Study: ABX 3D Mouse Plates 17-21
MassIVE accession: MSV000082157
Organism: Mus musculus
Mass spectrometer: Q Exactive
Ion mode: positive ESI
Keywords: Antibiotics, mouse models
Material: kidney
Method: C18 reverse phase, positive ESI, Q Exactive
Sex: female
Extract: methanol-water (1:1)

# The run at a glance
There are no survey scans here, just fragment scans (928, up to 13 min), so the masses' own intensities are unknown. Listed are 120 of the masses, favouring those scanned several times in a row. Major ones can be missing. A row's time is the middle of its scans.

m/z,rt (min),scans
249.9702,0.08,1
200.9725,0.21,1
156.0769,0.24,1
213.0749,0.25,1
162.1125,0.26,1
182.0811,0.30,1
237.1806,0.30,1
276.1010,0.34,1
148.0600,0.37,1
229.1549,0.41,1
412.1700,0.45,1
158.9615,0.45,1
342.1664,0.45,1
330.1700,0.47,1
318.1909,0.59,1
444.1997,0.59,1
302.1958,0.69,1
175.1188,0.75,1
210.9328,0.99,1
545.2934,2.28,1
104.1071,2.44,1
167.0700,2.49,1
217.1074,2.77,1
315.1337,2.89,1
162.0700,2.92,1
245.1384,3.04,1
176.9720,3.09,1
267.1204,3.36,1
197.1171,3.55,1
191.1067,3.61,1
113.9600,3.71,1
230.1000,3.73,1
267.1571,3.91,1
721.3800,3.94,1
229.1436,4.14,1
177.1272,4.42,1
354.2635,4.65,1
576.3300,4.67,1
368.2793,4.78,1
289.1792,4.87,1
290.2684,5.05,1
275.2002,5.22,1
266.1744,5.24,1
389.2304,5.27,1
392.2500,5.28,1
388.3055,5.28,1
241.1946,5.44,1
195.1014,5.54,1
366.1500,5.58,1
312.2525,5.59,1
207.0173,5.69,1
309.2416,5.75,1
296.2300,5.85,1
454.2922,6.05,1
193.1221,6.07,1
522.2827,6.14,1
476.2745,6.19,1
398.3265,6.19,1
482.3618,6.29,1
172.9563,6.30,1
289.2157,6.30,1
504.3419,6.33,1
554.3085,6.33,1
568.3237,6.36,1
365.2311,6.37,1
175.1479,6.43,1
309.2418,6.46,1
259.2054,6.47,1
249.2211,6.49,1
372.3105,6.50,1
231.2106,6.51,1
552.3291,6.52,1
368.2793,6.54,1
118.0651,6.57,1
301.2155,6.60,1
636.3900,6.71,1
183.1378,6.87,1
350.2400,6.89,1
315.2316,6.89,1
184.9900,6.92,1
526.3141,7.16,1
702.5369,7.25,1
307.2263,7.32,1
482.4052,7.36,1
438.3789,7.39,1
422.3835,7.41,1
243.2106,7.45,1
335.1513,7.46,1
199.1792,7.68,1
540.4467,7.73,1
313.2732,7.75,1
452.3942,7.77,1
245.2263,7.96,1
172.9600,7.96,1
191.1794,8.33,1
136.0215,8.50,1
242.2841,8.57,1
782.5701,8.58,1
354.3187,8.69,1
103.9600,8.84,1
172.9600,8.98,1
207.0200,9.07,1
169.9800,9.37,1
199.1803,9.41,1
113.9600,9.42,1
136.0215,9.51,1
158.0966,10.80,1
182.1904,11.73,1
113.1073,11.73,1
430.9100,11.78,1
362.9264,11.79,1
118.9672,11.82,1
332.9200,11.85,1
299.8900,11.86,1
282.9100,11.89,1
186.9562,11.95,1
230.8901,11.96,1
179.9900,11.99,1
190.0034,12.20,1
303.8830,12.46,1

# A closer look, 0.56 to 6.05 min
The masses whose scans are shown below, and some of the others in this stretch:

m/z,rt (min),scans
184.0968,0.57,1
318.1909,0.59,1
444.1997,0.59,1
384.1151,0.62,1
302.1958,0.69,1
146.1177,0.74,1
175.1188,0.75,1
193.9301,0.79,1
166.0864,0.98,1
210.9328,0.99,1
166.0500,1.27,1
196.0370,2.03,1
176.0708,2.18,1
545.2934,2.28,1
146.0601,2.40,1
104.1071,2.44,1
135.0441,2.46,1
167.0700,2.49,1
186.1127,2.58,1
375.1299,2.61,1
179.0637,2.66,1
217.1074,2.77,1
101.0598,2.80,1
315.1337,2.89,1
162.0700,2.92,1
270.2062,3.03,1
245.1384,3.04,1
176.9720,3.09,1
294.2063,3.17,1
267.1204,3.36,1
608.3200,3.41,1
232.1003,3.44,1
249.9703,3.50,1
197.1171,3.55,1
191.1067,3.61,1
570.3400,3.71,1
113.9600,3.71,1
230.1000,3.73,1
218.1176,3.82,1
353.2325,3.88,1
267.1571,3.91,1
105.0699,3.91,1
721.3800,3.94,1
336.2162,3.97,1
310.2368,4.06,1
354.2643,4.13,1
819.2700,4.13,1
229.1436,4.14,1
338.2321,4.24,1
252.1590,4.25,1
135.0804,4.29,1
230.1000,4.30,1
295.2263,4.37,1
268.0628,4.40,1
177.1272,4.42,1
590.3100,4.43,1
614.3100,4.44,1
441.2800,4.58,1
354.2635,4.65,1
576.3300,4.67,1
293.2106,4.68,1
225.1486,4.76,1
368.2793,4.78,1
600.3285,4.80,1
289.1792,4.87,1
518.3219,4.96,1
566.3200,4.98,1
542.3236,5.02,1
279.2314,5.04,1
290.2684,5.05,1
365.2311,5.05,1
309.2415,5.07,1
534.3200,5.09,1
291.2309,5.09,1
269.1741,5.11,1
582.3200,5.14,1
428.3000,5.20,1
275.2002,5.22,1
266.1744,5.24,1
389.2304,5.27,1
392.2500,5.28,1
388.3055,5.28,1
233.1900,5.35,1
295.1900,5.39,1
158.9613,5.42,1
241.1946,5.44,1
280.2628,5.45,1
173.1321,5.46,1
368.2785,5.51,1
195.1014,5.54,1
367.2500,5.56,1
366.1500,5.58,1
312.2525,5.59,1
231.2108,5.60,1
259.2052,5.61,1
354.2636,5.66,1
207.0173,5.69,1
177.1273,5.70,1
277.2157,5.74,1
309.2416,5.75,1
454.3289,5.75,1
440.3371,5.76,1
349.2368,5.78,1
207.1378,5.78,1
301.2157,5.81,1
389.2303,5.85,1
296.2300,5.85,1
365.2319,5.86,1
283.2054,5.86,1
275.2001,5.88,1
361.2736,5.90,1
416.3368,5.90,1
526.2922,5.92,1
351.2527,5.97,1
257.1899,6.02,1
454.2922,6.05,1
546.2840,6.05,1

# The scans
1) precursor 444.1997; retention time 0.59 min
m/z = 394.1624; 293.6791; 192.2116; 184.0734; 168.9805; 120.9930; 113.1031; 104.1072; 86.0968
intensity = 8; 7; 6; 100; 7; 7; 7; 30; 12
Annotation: A weak lead: LPC 9:1;O3, C17H34NO10P, [M+H]+. Another ion of the same compound would help confirm this. Confidence 0.68.
Peak assignments:
86.0968 C5H12N+
104.1072 C5H14NO+
184.0734 C5H15NO4P+
394.1624 C16H29NO8P+

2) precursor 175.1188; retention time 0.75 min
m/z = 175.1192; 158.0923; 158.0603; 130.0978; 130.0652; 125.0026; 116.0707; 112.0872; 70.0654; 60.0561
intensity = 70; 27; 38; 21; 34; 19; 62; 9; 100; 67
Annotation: Likely Arginine, NC(N)=NCCCC(N)C(=O)O (C6H14N4O2, [M+H]+). Confidence 0.89.
Chance of each structure for C6H14N4O2 [M+H]+:
0.89 Arginine, NC(N)=NCCCC(N)C(=O)O
0.11 something else
Peak assignments:
70.0654 C4H8N+ (C2H7N3O2 lost)
112.0872 C5H10N3+ (CH5NO2 lost)
116.0707 C5H10NO2+ (CH5N3 lost)
130.0978 C5H12N3O+ (CH3NO lost)
158.0923 C6H12N3O2+ (NH3 lost)
175.1192 C6H15N4O2+ (precursor)

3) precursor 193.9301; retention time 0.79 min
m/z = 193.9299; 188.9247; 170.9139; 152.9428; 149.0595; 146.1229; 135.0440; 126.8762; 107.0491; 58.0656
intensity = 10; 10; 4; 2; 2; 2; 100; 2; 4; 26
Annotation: Reads as inorganic or metal-containing ion. A better scan would help confirm this. Confidence 0.78.

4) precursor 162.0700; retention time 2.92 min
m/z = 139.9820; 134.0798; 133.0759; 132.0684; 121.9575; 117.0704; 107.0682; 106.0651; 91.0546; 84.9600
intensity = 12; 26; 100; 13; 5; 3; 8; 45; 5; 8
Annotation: No annotation.

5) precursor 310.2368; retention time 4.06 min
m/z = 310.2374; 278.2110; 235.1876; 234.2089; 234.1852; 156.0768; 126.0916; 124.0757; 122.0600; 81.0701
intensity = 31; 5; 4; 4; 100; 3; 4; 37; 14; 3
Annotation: Tentative composition C18H32NO3+. Confidence 0.73.
Peak assignments:
122.0600 C7H8NO+ (C11H24O2 lost)
124.0757 C7H10NO+ (C11H22O2 lost)
126.0916 C7H12NO+ (C11H20O2 lost)
234.1852 C15H24NO+ (C3H8O2 lost)
278.2110 C17H28NO2+ (CH4O lost)
310.2374 C18H32NO3+ (precursor)

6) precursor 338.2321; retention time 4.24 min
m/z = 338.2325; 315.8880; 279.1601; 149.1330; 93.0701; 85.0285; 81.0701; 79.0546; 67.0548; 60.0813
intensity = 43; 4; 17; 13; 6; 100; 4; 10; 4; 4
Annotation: acylcarnitine; CAR 12:3; C19H31NO4; [M+H]+.
Peak assignments:
60.0813 C3H10N+
79.0546 C6H7+
81.0701 C6H9+
85.0285 C4H5O2+
93.0701 C7H9+
149.1330 C11H17+ (C8H15NO4 lost)
279.1601 C16H23O4+ (C3H9N lost)
338.2325 C19H32NO4+ (precursor)

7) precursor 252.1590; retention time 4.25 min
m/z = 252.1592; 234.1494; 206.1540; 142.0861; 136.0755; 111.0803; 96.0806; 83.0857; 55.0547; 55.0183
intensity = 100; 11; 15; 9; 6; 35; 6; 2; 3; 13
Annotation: C14H22NO3+; most likely C14H21NO3 as [M+H]+. No structure assigned. Confidence 0.81.
Peak assignments:
55.0183 C3H3O+ (C11H19NO2 lost)
55.0547 C4H7+ (C10H15NO3 lost)
83.0857 C6H11+ (C8H11NO3 lost)
96.0806 C6H10N+ (C8H12O3 lost)
111.0803 C7H11O+ (C7H11NO2 lost)
136.0755 C8H10NO+ (C6H12O2 lost)
142.0861 C7H12NO2+ (C7H10O lost)
206.1540 C13H20NO+ (CH2O2 lost)
234.1494 C14H20NO2+ (H2O lost)
252.1592 C14H22NO3+ (precursor)

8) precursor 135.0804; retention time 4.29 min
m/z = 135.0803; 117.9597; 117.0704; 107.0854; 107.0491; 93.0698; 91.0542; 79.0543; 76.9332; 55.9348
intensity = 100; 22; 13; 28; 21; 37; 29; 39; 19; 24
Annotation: Ion formula C9H11O+; adduct and structure open. Confidence 1.00.
Chance of each structure for C9H12O2 [M+H-H2O]+:
0.05 3a-hydroxy-5,6,7,7a-tetrahydro-4H-inden-1-one, O=C1C=CC2(O)CCCCC12
0.03 7-hydroxy-3a,4,5,6,7,7a-hexahydroinden-1-one, O=C1C=CC2CCCC(O)C12
0.03 3-(cyclohexen-1-yl)prop-2-enoic acid, O=C(O)C=CC1=CCCCC1
0.89 something else
Peak assignments:
79.0543 C6H7+ (C3H4O lost)
91.0542 C7H7+ (C2H4O lost)
93.0698 C7H9+ (C2H2O lost)
107.0491 C7H7O+ (C2H4 lost)
107.0854 C8H11+ (CO lost)
117.0704 C9H9+ (H2O lost)
135.0803 C9H11O+ (precursor)

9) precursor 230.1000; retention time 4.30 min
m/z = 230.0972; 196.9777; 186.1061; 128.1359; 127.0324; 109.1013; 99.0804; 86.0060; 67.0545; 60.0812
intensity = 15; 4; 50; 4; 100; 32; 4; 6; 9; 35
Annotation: Fragments with one fitting formula: 67.0545 C5H7+, 60.0812 C3H10N+.

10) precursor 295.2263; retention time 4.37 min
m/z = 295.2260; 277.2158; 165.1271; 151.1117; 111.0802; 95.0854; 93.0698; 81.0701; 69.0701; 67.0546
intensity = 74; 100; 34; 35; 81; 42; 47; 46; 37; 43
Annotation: Ion formula C18H31O3+; adduct and structure open. Confidence 1.00.
Peak assignments:
67.0546 C5H7+
69.0701 C5H9+
81.0701 C6H9+
93.0698 C7H9+
95.0854 C7H11+
111.0802 C7H11O+ (C11H20O2 lost)
151.1117 C10H15O+ (C8H16O2 lost)
165.1271 C11H17O+ (C7H14O2 lost)
277.2158 C18H29O2+ (H2O lost)
295.2260 C18H31O3+ (precursor)

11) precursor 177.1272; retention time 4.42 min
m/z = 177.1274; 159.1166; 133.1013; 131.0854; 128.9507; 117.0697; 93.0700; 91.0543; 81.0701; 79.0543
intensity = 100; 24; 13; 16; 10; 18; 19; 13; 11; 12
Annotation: Ion formula C12H17O+; adduct and structure open. Confidence 1.00.
Peak assignments:
79.0543 C6H7+ (C6H10O lost)
81.0701 C6H9+ (C6H8O lost)
91.0543 C7H7+ (C5H10O lost)
93.0700 C7H9+ (C5H8O lost)
117.0697 C9H9+ (C3H8O lost)
131.0854 C10H11+ (C2H6O lost)
133.1013 C10H13+ (C2H4O lost)
159.1166 C12H15+ (H2O lost)
177.1274 C12H17O+ (precursor)

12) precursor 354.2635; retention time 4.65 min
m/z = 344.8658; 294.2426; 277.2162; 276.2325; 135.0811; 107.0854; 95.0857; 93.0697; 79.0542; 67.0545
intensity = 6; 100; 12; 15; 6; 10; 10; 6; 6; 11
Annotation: Ion formula C20H36NO4+; adduct and structure open. Confidence 0.99.
Peak assignments:
67.0545 C5H7+
79.0542 C6H7+
93.0697 C7H9+
95.0857 C7H11+
107.0854 C8H11+
135.0811 C9H11O+
276.2325 C18H30NO+ (C2H6O3 lost)
277.2162 C18H29O2+ (C2H7NO2 lost)
294.2426 C18H32NO2+ (C2H4O2 lost)

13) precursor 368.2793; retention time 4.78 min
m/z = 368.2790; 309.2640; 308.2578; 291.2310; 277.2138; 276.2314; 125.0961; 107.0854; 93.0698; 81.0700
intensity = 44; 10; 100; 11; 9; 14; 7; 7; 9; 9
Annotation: Ion formula C21H38NO4+; adduct and structure open. Confidence 1.00.
Peak assignments:
81.0700 C6H9+
93.0698 C7H9+
107.0854 C8H11+
125.0961 C8H13O+
276.2314 C18H30NO+ (C3H8O3 lost)
291.2310 C19H31O2+ (C2H7NO2 lost)
308.2578 C19H34NO2+ (C2H4O2 lost)
368.2790 C21H38NO4+ (precursor)

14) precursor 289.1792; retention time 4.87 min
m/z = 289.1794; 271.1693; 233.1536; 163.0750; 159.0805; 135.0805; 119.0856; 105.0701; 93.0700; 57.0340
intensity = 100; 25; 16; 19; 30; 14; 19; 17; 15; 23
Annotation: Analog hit: FA 18:4;O | [M+H-H2O]+ | delta +13.9793 | +O -H2. Ion formula C18H25O3+. The formula is firmer than the structure.
Peak assignments:
57.0340 C3H5O+
93.0700 C7H9+ (C11H16O3 lost)
105.0701 C8H9+ (C10H16O3 lost)
119.0856 C9H11+ (C9H14O3 lost)
135.0805 C9H11O+ (C9H14O2 lost)
159.0805 C11H11O+ (C7H14O2 lost)
163.0750 C10H11O2+ (C8H14O lost)
233.1536 C15H21O2+ (C3H4O lost)
271.1693 C18H23O2+ (H2O lost)
289.1794 C18H25O3+ (precursor)

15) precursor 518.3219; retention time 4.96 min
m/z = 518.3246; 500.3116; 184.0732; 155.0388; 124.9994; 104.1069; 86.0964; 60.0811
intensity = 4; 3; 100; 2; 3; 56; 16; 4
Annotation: LPC 18:3, C26H48NO7P, [M+H]+; lysophosphatidylcholine by its class-specific fragments.
Peak assignments:
60.0811 C3H10N+
86.0964 C5H12N+
104.1069 C5H14NO+
184.0732 C5H15NO4P+
518.3246 C26H49NO7P+ (precursor)

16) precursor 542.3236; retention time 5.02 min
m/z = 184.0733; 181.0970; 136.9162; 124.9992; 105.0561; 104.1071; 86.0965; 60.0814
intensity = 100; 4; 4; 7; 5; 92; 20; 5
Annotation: LPC 20:5, C28H48NO7P, [M+H]+; lysophosphatidylcholine by its class-specific fragments.
Peak assignments:
60.0814 C3H10N+
86.0965 C5H12N+
104.1071 C5H14NO+
124.9992 C2H6O4P+
184.0733 C5H15NO4P+

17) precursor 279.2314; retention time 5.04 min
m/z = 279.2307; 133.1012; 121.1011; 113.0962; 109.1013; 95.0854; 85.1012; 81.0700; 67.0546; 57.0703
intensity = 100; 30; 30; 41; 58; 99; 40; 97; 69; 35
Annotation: Ion formula C18H31O2+; adduct and structure open. Confidence 1.00.
Peak assignments:
57.0703 C4H9+
67.0546 C5H7+
81.0700 C6H9+ (C12H22O2 lost)
85.1012 C6H13+ (C12H18O2 lost)
95.0854 C7H11+ (C11H20O2 lost)
109.1013 C8H13+ (C10H18O2 lost)
113.0962 C7H13O+ (C11H18O lost)
121.1011 C9H13+ (C9H18O2 lost)
133.1012 C10H13+ (C8H18O2 lost)
279.2307 C18H31O2+ (precursor)

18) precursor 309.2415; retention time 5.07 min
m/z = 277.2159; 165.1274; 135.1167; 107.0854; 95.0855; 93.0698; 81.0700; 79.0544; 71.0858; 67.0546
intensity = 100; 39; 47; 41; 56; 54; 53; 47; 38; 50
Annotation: Level 3: related to FA 18:3;O, with +CH2 (+14.0157 Da). Likely C19H32O3, observed as [M+H]+. Likely change: one more CH2 (methylated form or homolog). The scaffold is a hypothesis.
Peak assignments:
67.0546 C5H7+
71.0858 C5H11+
79.0544 C6H7+
81.0700 C6H9+
93.0698 C7H9+
95.0855 C7H11+
107.0854 C8H11+
135.1167 C10H15+ (C9H18O3 lost)
165.1274 C11H17O+ (C8H16O2 lost)
277.2159 C18H29O2+ (CH4O lost)

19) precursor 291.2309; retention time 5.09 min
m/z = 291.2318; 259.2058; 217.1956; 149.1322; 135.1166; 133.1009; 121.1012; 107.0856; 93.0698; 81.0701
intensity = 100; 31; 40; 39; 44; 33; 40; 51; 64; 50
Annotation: Ion formula C19H31O2+; adduct and structure open. Confidence 1.00.
Peak assignments:
81.0701 C6H9+
93.0698 C7H9+ (C12H22O2 lost)
107.0856 C8H11+ (C11H20O2 lost)
121.1012 C9H13+ (C10H18O2 lost)
133.1009 C10H13+ (C9H18O2 lost)
135.1166 C10H15+ (C9H16O2 lost)
149.1322 C11H17+ (C8H14O2 lost)
217.1956 C16H25+ (C3H6O2 lost)
259.2058 C18H27O+ (CH4O lost)
291.2318 C19H31O2+ (precursor)

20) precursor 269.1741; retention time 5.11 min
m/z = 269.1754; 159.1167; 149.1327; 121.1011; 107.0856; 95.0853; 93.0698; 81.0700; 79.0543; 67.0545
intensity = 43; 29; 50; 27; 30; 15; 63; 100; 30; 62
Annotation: Ion formula C15H25O4+; adduct and structure open. Confidence 1.00.
Peak assignments:
67.0545 C5H7+
79.0543 C6H7+ (C9H18O4 lost)
81.0700 C6H9+ (C9H16O4 lost)
93.0698 C7H9+ (C8H16O4 lost)
95.0853 C7H11+ (C8H14O4 lost)
107.0856 C8H11+ (C7H14O4 lost)
121.1011 C9H13+ (C6H12O4 lost)
149.1327 C11H17+ (C4H8O4 lost)
159.1167 C12H15+
269.1754 C15H25O4+ (precursor)

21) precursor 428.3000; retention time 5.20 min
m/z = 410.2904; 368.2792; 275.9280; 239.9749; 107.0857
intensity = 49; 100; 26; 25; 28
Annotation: Ion formula C23H42NO6+; adduct and structure open. Confidence 0.96.
Chance of each structure for C23H41NO6 [M+H]+:
0.05 [2-acetamido-2-(acetyloxymethyl)-10-oxohexadecyl] acetate, CCCCCCC(=O)CCCCCCCC(COC(C)=O)(COC(C)=O)NC(C)=O
0.04 tris(4-carboxybutyl)-[(E)-oct-6-enyl]azanium, CC=CCCCCC[N+](CCCCC(=O)[O-])(CCCCC(=O)O)CCCCC(=O)O
0.03 tris(4-carboxybutyl)-[(E)-oct-4-enyl]azanium, CCCC=CCCC[N+](CCCCC(=O)[O-])(CCCCC(=O)O)CCCCC(=O)O
0.88 something else
Peak assignments:
107.0857 C8H11+
368.2792 C21H38NO4+ (C2H4O2 lost)
410.2904 C23H40NO5+ (H2O lost)

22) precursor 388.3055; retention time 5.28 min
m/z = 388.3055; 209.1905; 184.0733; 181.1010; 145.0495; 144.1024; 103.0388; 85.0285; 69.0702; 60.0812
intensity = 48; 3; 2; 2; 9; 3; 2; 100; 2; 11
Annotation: CAR 14:0;O, C21H41NO5, [M+H]+; acylcarnitine by its class-specific fragments.
Peak assignments:
60.0812 C3H10N+
85.0285 C4H5O2+
145.0495 C6H9O4+
388.3055 C21H42NO5+ (precursor)

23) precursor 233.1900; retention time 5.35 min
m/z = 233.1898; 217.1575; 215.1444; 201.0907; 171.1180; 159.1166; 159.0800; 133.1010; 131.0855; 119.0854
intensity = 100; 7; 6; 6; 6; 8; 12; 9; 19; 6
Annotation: Ion formula C16H25O+; adduct and structure open. Confidence 0.95.
Chance of each structure for C16H24O [M+H]+:
0.11 phenyl-(1,2,2,3-tetramethylcyclopentyl)methanol, CC1CCC(C)(C(O)c2ccccc2)C1(C)C
0.05 2-(1,1,2,3,3-pentamethyl-2H-inden-5-yl)ethanol, CC1C(C)(C)c2ccc(CCO)cc2C1(C)C
0.84 something else
Peak assignments:
119.0854 C9H11+ (C7H14O lost)
131.0855 C10H11+ (C6H14O lost)
133.1010 C10H13+ (C6H12O lost)
159.1166 C12H15+ (C4H10O lost)
233.1898 C16H25O+ (precursor)

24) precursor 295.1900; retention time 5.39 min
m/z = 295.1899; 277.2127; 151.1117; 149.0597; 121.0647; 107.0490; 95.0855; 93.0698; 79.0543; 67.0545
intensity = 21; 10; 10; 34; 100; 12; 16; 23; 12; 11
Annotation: Ion formula C17H27O4+; adduct and structure open. Confidence 0.94.
Peak assignments:
67.0545 C5H7+
79.0543 C6H7+
93.0698 C7H9+
95.0855 C7H11+
107.0490 C7H7O+ (C10H20O3 lost)
121.0647 C8H9O+ (C9H18O3 lost)
149.0597 C9H9O2+ (C8H18O2 lost)
151.1117 C10H15O+ (C7H12O3 lost)
295.1899 C17H27O4+ (precursor)

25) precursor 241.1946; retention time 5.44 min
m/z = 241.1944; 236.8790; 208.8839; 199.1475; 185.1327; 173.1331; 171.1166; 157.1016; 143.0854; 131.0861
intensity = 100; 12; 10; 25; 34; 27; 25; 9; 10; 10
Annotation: Ion formula C18H25+; adduct and structure open. Confidence 0.99.
Peak assignments:
131.0861 C10H11+ (C8H14 lost)
143.0854 C11H11+ (C7H14 lost)
157.1016 C12H13+ (C6H12 lost)
171.1166 C13H15+ (C5H10 lost)
173.1331 C13H17+ (C5H8 lost)
185.1327 C14H17+ (C4H8 lost)
199.1475 C15H19+ (C3H6 lost)
241.1944 C18H25+ (precursor)

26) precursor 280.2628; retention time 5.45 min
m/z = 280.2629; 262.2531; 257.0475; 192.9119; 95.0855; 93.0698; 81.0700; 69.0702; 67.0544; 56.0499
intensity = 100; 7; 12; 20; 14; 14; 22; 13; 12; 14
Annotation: Ion formula C18H34NO+; adduct and structure open. Confidence 0.98.
Peak assignments:
56.0499 C3H6N+
67.0544 C5H7+
69.0702 C5H9+
81.0700 C6H9+ (C12H25NO lost)
93.0698 C7H9+ (C11H25NO lost)
95.0855 C7H11+ (C11H23NO lost)
262.2531 C18H32N+ (H2O lost)
280.2629 C18H34NO+ (precursor)

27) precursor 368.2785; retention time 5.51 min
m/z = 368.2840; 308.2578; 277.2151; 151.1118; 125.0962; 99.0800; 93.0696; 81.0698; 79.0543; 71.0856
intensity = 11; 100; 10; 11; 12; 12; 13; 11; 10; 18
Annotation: Ion formula C21H38NO4+; adduct and structure open. Confidence 1.00.
Peak assignments:
71.0856 C5H11+
79.0543 C6H7+
81.0698 C6H9+
93.0696 C7H9+
99.0800 C6H11O+
125.0962 C8H13O+
151.1118 C10H15O+
277.2151 C18H29O2+ (C3H9NO2 lost)
308.2578 C19H34NO2+ (C2H4O2 lost)

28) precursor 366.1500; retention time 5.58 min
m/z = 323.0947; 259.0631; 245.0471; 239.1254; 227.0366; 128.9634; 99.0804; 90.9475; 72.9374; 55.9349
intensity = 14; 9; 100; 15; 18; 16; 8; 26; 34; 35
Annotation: Fragments with one fitting formula: 99.0804 C6H11O+.

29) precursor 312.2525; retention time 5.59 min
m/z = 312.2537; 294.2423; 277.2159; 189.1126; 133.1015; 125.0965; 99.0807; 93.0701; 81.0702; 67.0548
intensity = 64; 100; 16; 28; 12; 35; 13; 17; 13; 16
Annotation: Tentative composition C18H34NO3+. Confidence 0.54.
Peak assignments:
67.0548 C5H7+
81.0702 C6H9+
93.0701 C7H9+
99.0807 C6H11O+
125.0965 C8H13O+ (C10H21NO2 lost)
133.1015 C10H13+
277.2159 C18H29O2+ (H2O + NH3 lost)
294.2423 C18H32NO2+ (H2O lost)
312.2537 C18H34NO3+ (precursor)

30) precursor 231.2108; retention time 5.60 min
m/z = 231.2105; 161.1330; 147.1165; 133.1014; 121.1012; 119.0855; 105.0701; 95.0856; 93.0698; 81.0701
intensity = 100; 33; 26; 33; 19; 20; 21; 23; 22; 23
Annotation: Ion formula C17H27+; adduct and structure open. Confidence 1.00.
Peak assignments:
81.0701 C6H9+ (C11H18 lost)
93.0698 C7H9+ (C10H18 lost)
95.0856 C7H11+ (C10H16 lost)
105.0701 C8H9+ (C9H18 lost)
119.0855 C9H11+ (C8H16 lost)
121.1012 C9H13+ (C8H14 lost)
133.1014 C10H13+ (C7H14 lost)
147.1165 C11H15+ (C6H12 lost)
161.1330 C12H17+ (C5H10 lost)
231.2105 C17H27+ (precursor)

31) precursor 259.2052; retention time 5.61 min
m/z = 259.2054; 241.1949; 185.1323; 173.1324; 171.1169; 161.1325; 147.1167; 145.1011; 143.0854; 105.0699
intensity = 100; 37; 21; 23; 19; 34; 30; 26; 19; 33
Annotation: Ion formula C18H27O+; adduct and structure open. Confidence 1.00.
Peak assignments:
105.0699 C8H9+ (C10H18O lost)
143.0854 C11H11+ (C7H16O lost)
145.1011 C11H13+ (C7H14O lost)
147.1167 C11H15+ (C7H12O lost)
161.1325 C12H17+ (C6H10O lost)
171.1169 C13H15+ (C5H12O lost)
173.1324 C13H17+ (C5H10O lost)
185.1323 C14H17+ (C4H10O lost)
241.1949 C18H25+ (H2O lost)
259.2054 C18H27O+ (precursor)

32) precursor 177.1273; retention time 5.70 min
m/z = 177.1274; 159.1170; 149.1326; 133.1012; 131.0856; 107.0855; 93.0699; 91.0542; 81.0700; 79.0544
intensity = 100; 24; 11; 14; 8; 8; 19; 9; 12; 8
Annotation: Ion formula C12H17O+; adduct and structure open. Confidence 1.00.
Peak assignments:
79.0544 C6H7+ (C6H10O lost)
81.0700 C6H9+ (C6H8O lost)
91.0542 C7H7+ (C5H10O lost)
93.0699 C7H9+ (C5H8O lost)
107.0855 C8H11+ (C4H6O lost)
131.0856 C10H11+ (C2H6O lost)
133.1012 C10H13+ (C2H4O lost)
149.1326 C11H17+ (CO lost)
159.1170 C12H15+ (H2O lost)
177.1274 C12H17O+ (precursor)

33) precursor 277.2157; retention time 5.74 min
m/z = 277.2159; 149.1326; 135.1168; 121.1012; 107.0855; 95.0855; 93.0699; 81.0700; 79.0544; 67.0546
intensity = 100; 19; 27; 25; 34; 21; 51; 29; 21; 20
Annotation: Ion formula C18H29O2+; adduct and structure open. Confidence 1.00.
Peak assignments:
67.0546 C5H7+
79.0544 C6H7+ (C12H22O2 lost)
81.0700 C6H9+ (C12H20O2 lost)
93.0699 C7H9+ (C11H20O2 lost)
95.0855 C7H11+ (C11H18O2 lost)
107.0855 C8H11+ (C10H18O2 lost)
121.1012 C9H13+ (C9H16O2 lost)
135.1168 C10H15+ (C8H14O2 lost)
149.1326 C11H17+ (C7H12O2 lost)
277.2159 C18H29O2+ (precursor)

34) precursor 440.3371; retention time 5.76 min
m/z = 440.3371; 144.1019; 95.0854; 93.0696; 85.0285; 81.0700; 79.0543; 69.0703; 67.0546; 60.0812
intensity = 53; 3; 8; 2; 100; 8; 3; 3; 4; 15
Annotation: CAR 18:2;O, C25H45NO5, [M+H]+; acylcarnitine by its class-specific fragments. Only the carbons, unsaturation and extra oxygens of the chain are known.
Peak assignments:
60.0812 C3H10N+
81.0700 C6H9+
85.0285 C4H5O2+
95.0854 C7H11+
440.3371 C25H46NO5+ (precursor)

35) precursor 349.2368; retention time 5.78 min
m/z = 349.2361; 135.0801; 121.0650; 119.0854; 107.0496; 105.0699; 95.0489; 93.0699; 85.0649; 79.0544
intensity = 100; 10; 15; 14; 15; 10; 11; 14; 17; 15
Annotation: Ion formula C21H33O4+; adduct and structure open. Confidence 0.99.
Peak assignments:
79.0544 C6H7+
85.0649 C5H9O+
93.0699 C7H9+
95.0489 C6H7O+
105.0699 C8H9+
107.0496 C7H7O+
119.0854 C9H11+
121.0650 C8H9O+
135.0801 C9H11O+
349.2361 C21H33O4+ (precursor)

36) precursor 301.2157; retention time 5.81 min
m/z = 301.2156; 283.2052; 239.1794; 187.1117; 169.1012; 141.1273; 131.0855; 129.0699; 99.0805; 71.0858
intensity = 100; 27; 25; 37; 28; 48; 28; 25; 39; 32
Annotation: Ion formula C20H29O2+; adduct and structure open. Confidence 0.99.
Peak assignments:
71.0858 C5H11+
99.0805 C6H11O+
129.0699 C10H9+ (C10H20O2 lost)
131.0855 C10H11+ (C10H18O2 lost)
141.1273 C9H17O+ (C11H12O lost)
169.1012 C13H13+ (C7H16O2 lost)
187.1117 C13H15O+ (C7H14O lost)
239.1794 C18H23+ (C2H6O2 lost)
283.2052 C20H27O+ (H2O lost)
301.2156 C20H29O2+ (precursor)

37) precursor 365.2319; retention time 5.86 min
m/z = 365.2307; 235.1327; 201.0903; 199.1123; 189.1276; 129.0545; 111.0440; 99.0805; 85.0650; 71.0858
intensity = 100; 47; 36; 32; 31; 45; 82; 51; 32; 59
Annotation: Tentative composition C21H33O5+. Another ion of the same compound would help confirm this. Confidence 0.90.
Peak assignments:
71.0858 C5H11+
85.0650 C5H9O+
99.0805 C6H11O+
111.0440 C6H7O2+
129.0545 C6H9O3+
189.1276 C13H17O+ (C8H16O4 lost)
199.1123 C14H15O+
235.1327 C14H19O3+ (C7H14O2 lost)
365.2307 C21H33O5+ (precursor)

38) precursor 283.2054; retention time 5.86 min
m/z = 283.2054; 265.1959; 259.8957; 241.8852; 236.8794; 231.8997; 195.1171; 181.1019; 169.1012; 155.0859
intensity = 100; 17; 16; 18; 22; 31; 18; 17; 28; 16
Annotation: Ion formula C20H27O+; adduct and structure open. Confidence 0.98.
Peak assignments:
155.0859 C12H11+ (C8H16O lost)
169.1012 C13H13+ (C7H14O lost)
181.1019 C14H13+ (C6H14O lost)
195.1171 C15H15+ (C5H12O lost)
265.1959 C20H25+ (H2O lost)
283.2054 C20H27O+ (precursor)

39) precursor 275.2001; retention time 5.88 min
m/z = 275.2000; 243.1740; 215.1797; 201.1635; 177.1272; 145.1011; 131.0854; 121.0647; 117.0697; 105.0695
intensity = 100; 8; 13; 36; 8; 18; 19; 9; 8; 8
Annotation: Ion formula C18H27O2+; adduct and structure open. Confidence 0.99.
Peak assignments:
105.0695 C8H9+ (C10H18O2 lost)
117.0697 C9H9+ (C9H18O2 lost)
121.0647 C8H9O+ (C10H18O lost)
131.0854 C10H11+ (C8H16O2 lost)
145.1011 C11H13+ (C7H14O2 lost)
177.1272 C12H17O+ (C6H10O lost)
201.1635 C15H21+ (C3H6O2 lost)
215.1797 C16H23+ (C2H4O2 lost)
243.1740 C17H23O+ (CH4O lost)
275.2000 C18H27O2+ (precursor)

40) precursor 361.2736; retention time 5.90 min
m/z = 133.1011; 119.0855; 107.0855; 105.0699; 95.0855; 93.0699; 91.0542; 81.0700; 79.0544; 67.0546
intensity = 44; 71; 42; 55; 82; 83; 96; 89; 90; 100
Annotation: Ion formula C23H37O3+; adduct and structure open. Confidence 1.00.
Peak assignments:
67.0546 C5H7+
79.0544 C6H7+
81.0700 C6H9+
91.0542 C7H7+
93.0699 C7H9+
95.0855 C7H11+
105.0699 C8H9+
107.0855 C8H11+
119.0855 C9H11+
133.1011 C10H13+

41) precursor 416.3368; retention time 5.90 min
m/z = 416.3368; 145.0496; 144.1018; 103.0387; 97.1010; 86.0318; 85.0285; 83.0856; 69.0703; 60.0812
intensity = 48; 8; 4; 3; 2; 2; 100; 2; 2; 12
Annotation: Level 3: CAR 16:0;O | C23H45NO5 | [M+H]+. Only the carbons, unsaturation and extra oxygens of the chain are known.
Peak assignments:
60.0812 C3H10N+
85.0285 C4H5O2+
145.0496 C6H9O4+
416.3368 C23H46NO5+ (precursor)

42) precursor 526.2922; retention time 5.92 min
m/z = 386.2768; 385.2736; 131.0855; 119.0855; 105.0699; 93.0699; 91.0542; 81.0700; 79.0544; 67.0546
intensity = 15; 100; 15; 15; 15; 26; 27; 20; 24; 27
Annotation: Level 3: LPE 22:6 | C27H44NO7P | [M+H]+.
Peak assignments:
67.0546 C5H7+
79.0544 C6H7+
81.0700 C6H9+
91.0542 C7H7+
93.0699 C7H9+
105.0699 C8H9+
119.0855 C9H11+
131.0855 C10H11+
385.2736 C25H37O3+ (C2H8NO4P lost)

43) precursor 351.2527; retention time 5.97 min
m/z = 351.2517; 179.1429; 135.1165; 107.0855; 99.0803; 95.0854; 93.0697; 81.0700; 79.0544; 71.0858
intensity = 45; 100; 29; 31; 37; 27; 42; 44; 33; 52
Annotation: Ion formula C21H35O4+; adduct and structure open. Confidence 1.00.
Peak assignments:
71.0858 C5H11+
79.0544 C6H7+
81.0700 C6H9+
93.0697 C7H9+
95.0854 C7H11+
99.0803 C6H11O+
107.0855 C8H11+
135.1165 C10H15+
179.1429 C12H19O+ (C9H16O3 lost)
351.2517 C21H35O4+ (precursor)

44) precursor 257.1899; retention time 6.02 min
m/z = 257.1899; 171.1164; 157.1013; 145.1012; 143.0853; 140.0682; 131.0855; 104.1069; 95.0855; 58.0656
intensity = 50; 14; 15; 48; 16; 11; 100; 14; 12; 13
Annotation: Ion formula C18H25O+; adduct and structure open. Confidence 0.99.
Peak assignments:
95.0855 C7H11+ (C11H14O lost)
131.0855 C10H11+ (C8H14O lost)
143.0853 C11H11+ (C7H14O lost)
145.1012 C11H13+ (C7H12O lost)
157.1013 C12H13+ (C6H12O lost)
171.1164 C13H15+ (C5H10O lost)
257.1899 C18H25O+ (precursor)

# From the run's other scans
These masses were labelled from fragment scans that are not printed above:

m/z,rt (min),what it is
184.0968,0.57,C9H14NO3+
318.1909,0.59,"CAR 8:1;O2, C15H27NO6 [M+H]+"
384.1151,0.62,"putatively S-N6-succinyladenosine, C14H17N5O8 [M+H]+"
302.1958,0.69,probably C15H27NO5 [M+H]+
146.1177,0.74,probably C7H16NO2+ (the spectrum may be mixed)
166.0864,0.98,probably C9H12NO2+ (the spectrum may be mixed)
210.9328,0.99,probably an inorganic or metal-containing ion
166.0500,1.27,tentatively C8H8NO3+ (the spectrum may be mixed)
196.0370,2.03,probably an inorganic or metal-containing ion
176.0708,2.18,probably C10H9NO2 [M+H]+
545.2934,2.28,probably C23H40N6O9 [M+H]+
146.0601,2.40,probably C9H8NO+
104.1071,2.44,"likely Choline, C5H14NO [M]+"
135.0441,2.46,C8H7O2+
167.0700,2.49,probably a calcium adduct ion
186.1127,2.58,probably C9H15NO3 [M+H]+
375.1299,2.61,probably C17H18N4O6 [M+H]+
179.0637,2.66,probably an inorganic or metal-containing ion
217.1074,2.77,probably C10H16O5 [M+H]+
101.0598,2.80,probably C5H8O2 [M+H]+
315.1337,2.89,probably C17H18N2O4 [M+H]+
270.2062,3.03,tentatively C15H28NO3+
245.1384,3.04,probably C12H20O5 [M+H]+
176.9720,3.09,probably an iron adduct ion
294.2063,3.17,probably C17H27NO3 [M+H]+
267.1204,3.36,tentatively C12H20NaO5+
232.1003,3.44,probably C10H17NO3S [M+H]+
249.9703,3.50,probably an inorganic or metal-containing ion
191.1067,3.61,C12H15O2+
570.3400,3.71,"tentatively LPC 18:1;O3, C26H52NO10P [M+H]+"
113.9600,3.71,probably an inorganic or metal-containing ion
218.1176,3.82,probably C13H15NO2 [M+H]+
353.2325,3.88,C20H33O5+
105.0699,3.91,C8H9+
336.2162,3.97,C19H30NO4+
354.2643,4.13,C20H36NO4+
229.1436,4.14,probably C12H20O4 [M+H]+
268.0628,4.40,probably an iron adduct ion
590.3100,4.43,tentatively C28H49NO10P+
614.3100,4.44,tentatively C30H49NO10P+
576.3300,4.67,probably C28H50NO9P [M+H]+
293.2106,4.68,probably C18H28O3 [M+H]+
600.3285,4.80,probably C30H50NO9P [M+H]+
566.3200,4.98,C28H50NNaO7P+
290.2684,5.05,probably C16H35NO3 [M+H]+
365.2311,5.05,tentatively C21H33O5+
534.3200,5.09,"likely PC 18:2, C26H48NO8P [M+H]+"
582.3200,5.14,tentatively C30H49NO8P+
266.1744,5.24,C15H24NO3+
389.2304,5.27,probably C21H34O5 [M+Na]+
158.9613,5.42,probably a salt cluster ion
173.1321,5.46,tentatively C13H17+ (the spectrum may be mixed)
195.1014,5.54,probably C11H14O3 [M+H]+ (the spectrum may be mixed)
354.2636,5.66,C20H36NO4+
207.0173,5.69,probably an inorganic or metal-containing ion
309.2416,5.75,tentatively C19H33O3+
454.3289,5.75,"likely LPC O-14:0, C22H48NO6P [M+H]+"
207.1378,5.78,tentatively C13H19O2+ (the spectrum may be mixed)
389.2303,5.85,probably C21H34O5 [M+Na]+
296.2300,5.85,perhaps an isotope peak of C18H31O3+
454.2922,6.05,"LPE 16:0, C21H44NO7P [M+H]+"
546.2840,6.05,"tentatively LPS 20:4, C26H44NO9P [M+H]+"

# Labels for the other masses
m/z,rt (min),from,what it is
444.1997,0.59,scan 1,"tentatively LPC 9:1;O3, C17H34NO10P [M+H]+"
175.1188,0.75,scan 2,"likely Arginine, C6H14N4O2 [M+H]+"
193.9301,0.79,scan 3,probably an inorganic or metal-containing ion
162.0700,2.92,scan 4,no label
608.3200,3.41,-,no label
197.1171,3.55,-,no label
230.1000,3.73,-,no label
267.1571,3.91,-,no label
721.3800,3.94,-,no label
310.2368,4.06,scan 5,tentatively C18H32NO3+
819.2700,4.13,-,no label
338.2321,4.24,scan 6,"CAR 12:3, C19H31NO4 [M+H]+"
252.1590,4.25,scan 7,probably C14H21NO3 [M+H]+
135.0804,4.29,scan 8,C9H11O+
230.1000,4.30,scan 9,no label
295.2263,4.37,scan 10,C18H31O3+
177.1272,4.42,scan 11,C12H17O+
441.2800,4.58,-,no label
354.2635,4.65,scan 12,C20H36NO4+
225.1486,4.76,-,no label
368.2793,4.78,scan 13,C21H38NO4+
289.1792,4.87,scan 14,C18H25O3+
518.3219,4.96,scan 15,"LPC 18:3, C26H48NO7P [M+H]+"
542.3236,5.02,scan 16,"LPC 20:5, C28H48NO7P [M+H]+"
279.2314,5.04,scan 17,C18H31O2+
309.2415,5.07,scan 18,probably C19H32O3 [M+H]+
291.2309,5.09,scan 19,C19H31O2+
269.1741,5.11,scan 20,C15H25O4+
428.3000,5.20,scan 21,C23H42NO6+
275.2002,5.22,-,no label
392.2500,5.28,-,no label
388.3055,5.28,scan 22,"CAR 14:0;O, C21H41NO5 [M+H]+"
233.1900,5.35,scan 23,C16H25O+
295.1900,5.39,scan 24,C17H27O4+
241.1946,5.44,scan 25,C18H25+
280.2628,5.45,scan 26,C18H34NO+
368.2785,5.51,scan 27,C21H38NO4+
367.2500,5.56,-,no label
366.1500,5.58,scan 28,no label
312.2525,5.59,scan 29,tentatively C18H34NO3+
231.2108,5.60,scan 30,C17H27+
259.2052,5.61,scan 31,C18H27O+
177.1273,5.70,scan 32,C12H17O+
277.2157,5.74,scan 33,C18H29O2+
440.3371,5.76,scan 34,"CAR 18:2;O, C25H45NO5 [M+H]+"
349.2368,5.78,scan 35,C21H33O4+
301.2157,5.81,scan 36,C20H29O2+
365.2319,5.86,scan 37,tentatively C21H33O5+
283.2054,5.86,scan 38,C20H27O+
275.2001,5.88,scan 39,C18H27O2+
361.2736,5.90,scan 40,C23H37O3+
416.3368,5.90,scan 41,"CAR 16:0;O, C23H45NO5 [M+H]+"
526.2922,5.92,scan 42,"LPE 22:6, C27H44NO7P [M+H]+"
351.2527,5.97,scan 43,C21H35O4+
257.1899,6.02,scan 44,C18H25O+